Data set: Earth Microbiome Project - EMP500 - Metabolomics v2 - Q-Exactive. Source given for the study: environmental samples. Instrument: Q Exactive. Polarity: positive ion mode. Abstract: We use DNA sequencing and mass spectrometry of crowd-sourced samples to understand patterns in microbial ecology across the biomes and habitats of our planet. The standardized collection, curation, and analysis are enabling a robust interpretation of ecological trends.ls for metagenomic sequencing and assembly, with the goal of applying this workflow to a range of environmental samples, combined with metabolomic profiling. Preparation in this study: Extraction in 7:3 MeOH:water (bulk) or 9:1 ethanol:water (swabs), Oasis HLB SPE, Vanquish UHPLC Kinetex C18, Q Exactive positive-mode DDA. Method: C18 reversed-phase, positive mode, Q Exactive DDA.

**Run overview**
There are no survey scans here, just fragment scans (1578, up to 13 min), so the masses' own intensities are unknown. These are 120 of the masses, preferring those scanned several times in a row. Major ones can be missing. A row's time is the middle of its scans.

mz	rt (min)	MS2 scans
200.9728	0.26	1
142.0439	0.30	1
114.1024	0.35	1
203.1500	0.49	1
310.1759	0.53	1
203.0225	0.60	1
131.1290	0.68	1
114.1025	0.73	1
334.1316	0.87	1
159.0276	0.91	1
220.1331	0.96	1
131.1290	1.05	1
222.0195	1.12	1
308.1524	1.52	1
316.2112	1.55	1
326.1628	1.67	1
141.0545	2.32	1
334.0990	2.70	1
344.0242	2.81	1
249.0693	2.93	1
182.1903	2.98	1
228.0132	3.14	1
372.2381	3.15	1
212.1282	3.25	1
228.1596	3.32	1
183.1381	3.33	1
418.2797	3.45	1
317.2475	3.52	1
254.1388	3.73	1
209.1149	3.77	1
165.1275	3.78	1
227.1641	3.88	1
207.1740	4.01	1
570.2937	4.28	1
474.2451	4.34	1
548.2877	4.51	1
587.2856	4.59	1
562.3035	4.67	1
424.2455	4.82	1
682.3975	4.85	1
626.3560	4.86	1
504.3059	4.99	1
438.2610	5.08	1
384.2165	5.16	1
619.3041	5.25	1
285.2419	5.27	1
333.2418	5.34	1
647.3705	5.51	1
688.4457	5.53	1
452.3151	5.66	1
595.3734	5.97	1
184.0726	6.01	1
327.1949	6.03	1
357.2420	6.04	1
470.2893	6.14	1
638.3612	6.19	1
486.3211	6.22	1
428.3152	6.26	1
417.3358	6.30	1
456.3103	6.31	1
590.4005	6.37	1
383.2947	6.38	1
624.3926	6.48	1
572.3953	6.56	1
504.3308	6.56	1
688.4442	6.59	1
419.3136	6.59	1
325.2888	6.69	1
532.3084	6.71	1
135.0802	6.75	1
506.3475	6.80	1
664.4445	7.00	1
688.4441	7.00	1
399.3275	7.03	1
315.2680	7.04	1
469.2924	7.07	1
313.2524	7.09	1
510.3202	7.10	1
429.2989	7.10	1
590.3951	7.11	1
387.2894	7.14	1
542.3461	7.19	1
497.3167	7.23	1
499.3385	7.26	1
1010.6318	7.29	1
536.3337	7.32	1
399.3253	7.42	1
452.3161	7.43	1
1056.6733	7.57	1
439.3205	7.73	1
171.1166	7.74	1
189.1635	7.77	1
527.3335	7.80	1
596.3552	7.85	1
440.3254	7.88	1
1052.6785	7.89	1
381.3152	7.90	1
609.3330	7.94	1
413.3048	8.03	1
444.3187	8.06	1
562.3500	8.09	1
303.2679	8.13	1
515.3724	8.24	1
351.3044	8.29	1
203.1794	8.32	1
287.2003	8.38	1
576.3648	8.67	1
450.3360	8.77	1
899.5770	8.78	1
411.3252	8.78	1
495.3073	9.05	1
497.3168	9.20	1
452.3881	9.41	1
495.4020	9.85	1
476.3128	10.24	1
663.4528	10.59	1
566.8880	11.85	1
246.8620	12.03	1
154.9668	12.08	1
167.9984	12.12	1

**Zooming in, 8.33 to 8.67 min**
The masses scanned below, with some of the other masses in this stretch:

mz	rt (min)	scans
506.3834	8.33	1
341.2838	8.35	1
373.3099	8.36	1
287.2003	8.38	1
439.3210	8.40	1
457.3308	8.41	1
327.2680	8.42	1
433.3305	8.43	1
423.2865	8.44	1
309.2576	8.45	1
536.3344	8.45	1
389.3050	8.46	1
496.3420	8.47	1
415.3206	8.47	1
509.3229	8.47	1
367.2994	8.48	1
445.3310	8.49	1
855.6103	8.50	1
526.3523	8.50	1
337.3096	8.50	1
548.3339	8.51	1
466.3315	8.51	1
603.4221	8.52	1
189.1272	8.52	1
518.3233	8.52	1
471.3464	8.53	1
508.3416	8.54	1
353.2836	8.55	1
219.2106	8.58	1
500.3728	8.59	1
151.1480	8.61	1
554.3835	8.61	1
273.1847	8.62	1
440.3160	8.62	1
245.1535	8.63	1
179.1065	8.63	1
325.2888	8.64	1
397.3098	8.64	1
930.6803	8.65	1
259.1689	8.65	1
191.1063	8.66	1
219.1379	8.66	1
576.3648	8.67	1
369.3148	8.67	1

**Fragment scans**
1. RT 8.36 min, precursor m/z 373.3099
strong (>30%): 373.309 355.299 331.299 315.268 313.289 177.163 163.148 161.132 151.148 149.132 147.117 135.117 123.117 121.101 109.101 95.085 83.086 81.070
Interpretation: Composition C25H41O2+; not identified further.

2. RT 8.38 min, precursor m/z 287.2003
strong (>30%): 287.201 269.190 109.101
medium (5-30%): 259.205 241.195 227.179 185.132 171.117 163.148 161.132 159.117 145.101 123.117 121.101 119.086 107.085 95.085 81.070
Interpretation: Composition C19H27O2+; not identified further.

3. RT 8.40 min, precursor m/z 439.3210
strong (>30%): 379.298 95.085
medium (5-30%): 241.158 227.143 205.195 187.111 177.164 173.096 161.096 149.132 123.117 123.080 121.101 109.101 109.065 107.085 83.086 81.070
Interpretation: Peaks explained: 379.298 C27H39O+, 227.143 C16H19O+, 109.101 C8H13+, 109.065 C7H9O+, 95.085 C7H11+, 81.070 C6H9+. Composition C29H43O3+; not identified further.

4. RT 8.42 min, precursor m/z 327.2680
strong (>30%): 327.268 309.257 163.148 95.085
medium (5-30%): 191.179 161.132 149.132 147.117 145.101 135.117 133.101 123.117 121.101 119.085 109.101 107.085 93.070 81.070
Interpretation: Composition C23H35O+; not identified further.

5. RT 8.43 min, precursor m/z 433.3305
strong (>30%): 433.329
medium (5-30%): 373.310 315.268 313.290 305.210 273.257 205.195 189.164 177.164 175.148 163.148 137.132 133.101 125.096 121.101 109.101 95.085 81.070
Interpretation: Peaks explained: 315.268 C22H35O+, 305.210 C19H29O3+, 273.257 C20H33+, 95.085 C7H11+. Composition C27H45O4+; not identified further.

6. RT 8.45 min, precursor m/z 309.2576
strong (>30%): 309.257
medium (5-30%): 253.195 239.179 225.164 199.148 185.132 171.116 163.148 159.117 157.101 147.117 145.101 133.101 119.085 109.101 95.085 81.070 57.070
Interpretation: Composition C23H33+; not identified further.

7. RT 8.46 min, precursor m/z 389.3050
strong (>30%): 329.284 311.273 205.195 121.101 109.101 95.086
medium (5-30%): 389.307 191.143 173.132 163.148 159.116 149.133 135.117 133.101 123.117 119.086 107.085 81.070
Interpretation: Assigned product ions: 329.284 C23H37O+, 311.273 C23H35+, 95.086 C7H11+. Likely formula C25H40O3 ([M+H]+, ion C25H41O3+).

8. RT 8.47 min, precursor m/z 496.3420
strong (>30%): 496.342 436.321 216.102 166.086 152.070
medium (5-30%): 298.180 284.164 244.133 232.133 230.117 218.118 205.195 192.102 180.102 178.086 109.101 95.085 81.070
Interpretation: Composition C31H46NO4+; not identified further.

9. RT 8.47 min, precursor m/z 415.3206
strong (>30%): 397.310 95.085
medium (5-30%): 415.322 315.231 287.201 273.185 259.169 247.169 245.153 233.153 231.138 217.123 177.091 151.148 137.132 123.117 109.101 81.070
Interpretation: Likely formula C27H42O3 ([M+H]+, ion C27H43O3+).
Candidates for C27H42O3 [M+H]+, with the chance of each:
CCC1(C)CCCC2(C)C1CCC1(C)C2CC(O)C2(C)C3=C(CCC12)C(C)OC3=O, p=0.19
CCC12CCCC(C)(C)C1CCC1(C)C2CC(O)C2(C)C3=C(CCC12)C(C)OC3=O, p=0.03
none of these, p=0.78

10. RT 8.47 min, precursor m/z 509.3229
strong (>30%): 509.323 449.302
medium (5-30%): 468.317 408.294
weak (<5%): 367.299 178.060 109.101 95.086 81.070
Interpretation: Likely formula C30H46O5 ([M+Na]+, ion C30H46NaO5+).
Candidates for C30H46O5 [M+Na]+, with the chance of each:
CCC1(C)CCCC2(C)C1CCC1(C)C3CC(OC(C)=O)C(C(C)=O)=CC3(C)C(OC(C)=O)CC21, p=0.19
CC(=O)OC1CC2C3(C)CCC4C(C)(C)CCCC4(C)C3CC(O)C2(C)C2C1=CCC2OC(C)=O, p=0.03
none of these, p=0.78

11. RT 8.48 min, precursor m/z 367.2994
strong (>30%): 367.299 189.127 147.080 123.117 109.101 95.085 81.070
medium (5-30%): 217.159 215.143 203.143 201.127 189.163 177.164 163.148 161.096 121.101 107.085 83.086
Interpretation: Composition C26H39O+; not identified further.

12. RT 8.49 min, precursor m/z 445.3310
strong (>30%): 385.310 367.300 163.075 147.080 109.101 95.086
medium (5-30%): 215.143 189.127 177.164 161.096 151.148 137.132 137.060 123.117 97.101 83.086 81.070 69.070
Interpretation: Composition C28H45O4+; not identified further.

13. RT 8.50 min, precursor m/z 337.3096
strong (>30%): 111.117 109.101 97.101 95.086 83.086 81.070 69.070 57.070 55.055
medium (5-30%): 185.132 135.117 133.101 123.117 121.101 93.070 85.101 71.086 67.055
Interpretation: Assigned ions: 97.101 C7H13+, 95.086 C7H11+, 83.086 C6H11+, 69.070 C5H9+. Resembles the [M+H]+ spectrum of FA 22:1 (m/z 339.3258); the precursor differs by -H2. Formula C22H40O2, [M+H]+. Suggests two fewer hydrogens (one more ring or double bond). The scaffold is a hypothesis.

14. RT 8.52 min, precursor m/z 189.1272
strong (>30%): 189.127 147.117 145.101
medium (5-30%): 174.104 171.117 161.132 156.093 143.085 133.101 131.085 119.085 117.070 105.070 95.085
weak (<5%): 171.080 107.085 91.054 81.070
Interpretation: Fragment formulas: 161.132 C12H17+, 147.117 C11H15+, 145.101 C11H13+, 119.085 C9H11+. Composition C13H17O+; not identified further.

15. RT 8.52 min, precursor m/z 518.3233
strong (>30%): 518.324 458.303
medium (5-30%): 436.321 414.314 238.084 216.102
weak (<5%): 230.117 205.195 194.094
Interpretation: Assigned ions: 458.303 C29H41NNaO2+, 216.102 C13H14NO2+. Likely formula C31H45NO4 ([M+Na]+, ion C31H45NNaO4+).

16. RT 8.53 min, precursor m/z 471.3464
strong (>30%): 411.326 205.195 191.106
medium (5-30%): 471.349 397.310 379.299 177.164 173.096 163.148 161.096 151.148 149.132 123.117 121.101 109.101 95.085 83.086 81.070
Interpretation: Composition C30H47O4+; not identified further.

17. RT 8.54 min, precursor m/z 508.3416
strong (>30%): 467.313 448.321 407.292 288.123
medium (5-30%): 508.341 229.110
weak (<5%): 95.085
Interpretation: Mass differences fit C2H4O2 to 448.321. Best ion formula, uncertain: C32H46NO4+.

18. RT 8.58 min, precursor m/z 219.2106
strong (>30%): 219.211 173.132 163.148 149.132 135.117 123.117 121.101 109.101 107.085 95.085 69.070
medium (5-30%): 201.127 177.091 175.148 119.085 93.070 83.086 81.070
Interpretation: Composition C16H27+; not identified further.

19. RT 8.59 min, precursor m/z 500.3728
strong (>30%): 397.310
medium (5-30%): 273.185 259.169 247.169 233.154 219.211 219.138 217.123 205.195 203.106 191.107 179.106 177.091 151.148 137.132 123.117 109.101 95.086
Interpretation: Composition C31H50NO4+; not identified further.

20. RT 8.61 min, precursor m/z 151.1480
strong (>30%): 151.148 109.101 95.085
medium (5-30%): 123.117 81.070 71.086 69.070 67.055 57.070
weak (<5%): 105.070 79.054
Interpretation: Composition C11H19+; not identified further.

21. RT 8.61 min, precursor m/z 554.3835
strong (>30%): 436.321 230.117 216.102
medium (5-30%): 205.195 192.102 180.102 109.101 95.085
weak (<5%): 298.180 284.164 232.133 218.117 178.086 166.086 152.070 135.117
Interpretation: Composition C34H52NO5+; not identified further.

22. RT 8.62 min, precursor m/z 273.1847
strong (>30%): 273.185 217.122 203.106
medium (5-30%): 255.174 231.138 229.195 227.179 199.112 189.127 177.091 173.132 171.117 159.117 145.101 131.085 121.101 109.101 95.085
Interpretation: Composition C18H25O2+; not identified further.

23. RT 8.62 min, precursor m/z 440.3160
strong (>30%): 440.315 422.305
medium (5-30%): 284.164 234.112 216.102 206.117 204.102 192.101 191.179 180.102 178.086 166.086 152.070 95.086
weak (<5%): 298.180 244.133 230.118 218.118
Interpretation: Composition C28H42NO3+; not identified further.

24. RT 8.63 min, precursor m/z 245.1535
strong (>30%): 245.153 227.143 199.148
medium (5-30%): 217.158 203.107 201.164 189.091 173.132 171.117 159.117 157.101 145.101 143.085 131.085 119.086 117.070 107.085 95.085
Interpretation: Composition C16H21O2+; not identified further.

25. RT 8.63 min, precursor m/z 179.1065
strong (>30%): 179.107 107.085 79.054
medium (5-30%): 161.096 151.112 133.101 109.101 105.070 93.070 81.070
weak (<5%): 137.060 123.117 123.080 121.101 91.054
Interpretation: Composition C11H15O2+; not identified further.

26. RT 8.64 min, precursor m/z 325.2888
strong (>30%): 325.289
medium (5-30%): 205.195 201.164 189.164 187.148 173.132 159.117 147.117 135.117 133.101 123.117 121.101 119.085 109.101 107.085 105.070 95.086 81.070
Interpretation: Fragment formulas: 119.085 C9H11+, 95.086 C7H11+. Composition C24H37+; not identified further.

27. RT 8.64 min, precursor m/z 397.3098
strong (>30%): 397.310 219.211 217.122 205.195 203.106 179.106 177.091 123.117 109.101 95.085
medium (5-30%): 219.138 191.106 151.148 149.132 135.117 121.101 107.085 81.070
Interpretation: Fragments: 219.211 C16H27+, 205.195 C15H25+, 179.106 C11H15O2+, 177.091 C11H13O2+, 109.101 C8H13+, 95.085 C7H11+. Composition C27H41O2+; not identified further. Class: Prenol lipids.

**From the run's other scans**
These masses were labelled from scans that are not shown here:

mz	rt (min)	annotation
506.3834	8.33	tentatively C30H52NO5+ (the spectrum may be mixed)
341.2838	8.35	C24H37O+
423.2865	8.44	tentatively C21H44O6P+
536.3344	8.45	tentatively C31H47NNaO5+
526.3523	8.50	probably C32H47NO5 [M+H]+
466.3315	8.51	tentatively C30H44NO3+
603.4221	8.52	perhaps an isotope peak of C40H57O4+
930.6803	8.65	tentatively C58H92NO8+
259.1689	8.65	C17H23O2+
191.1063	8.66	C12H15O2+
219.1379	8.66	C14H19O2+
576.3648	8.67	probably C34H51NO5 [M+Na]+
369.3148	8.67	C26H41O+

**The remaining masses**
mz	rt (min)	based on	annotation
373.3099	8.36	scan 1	C25H41O2+
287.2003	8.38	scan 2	C19H27O2+
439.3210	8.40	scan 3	C29H43O3+
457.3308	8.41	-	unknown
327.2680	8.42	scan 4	C23H35O+
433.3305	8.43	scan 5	C27H45O4+
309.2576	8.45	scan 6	C23H33+
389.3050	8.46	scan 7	probably C25H40O3 [M+H]+
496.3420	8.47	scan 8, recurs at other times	C31H46NO4+ (perhaps background, or a peak's tail)
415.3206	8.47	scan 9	probably C27H42O3 [M+H]+
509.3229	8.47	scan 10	probably C30H46O5 [M+Na]+
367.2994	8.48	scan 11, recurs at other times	C26H39O+ (perhaps background, or a peak's tail)
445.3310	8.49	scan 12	C28H45O4+
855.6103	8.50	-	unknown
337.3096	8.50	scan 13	probably C22H40O2 [M+H]+
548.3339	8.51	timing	probably [M+Na]+ of the molecule that gives 526.3523 (C32H47NO5)
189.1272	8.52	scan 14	C13H17O+
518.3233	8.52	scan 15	probably C31H45NO4 [M+Na]+
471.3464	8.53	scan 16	C30H47O4+
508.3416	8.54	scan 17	tentatively C32H46NO4+
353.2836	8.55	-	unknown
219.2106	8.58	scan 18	C16H27+
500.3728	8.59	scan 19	C31H50NO4+
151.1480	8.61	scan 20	C11H19+
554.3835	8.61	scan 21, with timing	probably [M+H]+ of the molecule that gives 576.3648 (C34H51NO5)
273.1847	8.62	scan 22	C18H25O2+
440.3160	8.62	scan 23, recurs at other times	C28H42NO3+ (perhaps background, or a peak's tail)
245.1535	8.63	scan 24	C16H21O2+
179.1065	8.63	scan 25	C11H15O2+
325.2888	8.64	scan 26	C24H37+
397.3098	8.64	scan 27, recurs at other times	C27H41O2+ (perhaps background, or a peak's tail)

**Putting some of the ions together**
- At 8.50 min, 2 masses probably come from one molecule, C32H47NO5: 526.3523 [M+H]+ and 548.3339 [M+Na]+.
- At 8.67 min, 2 masses probably come from one molecule, C34H51NO5: 576.3648 [M+Na]+ and 554.3835 [M+H]+.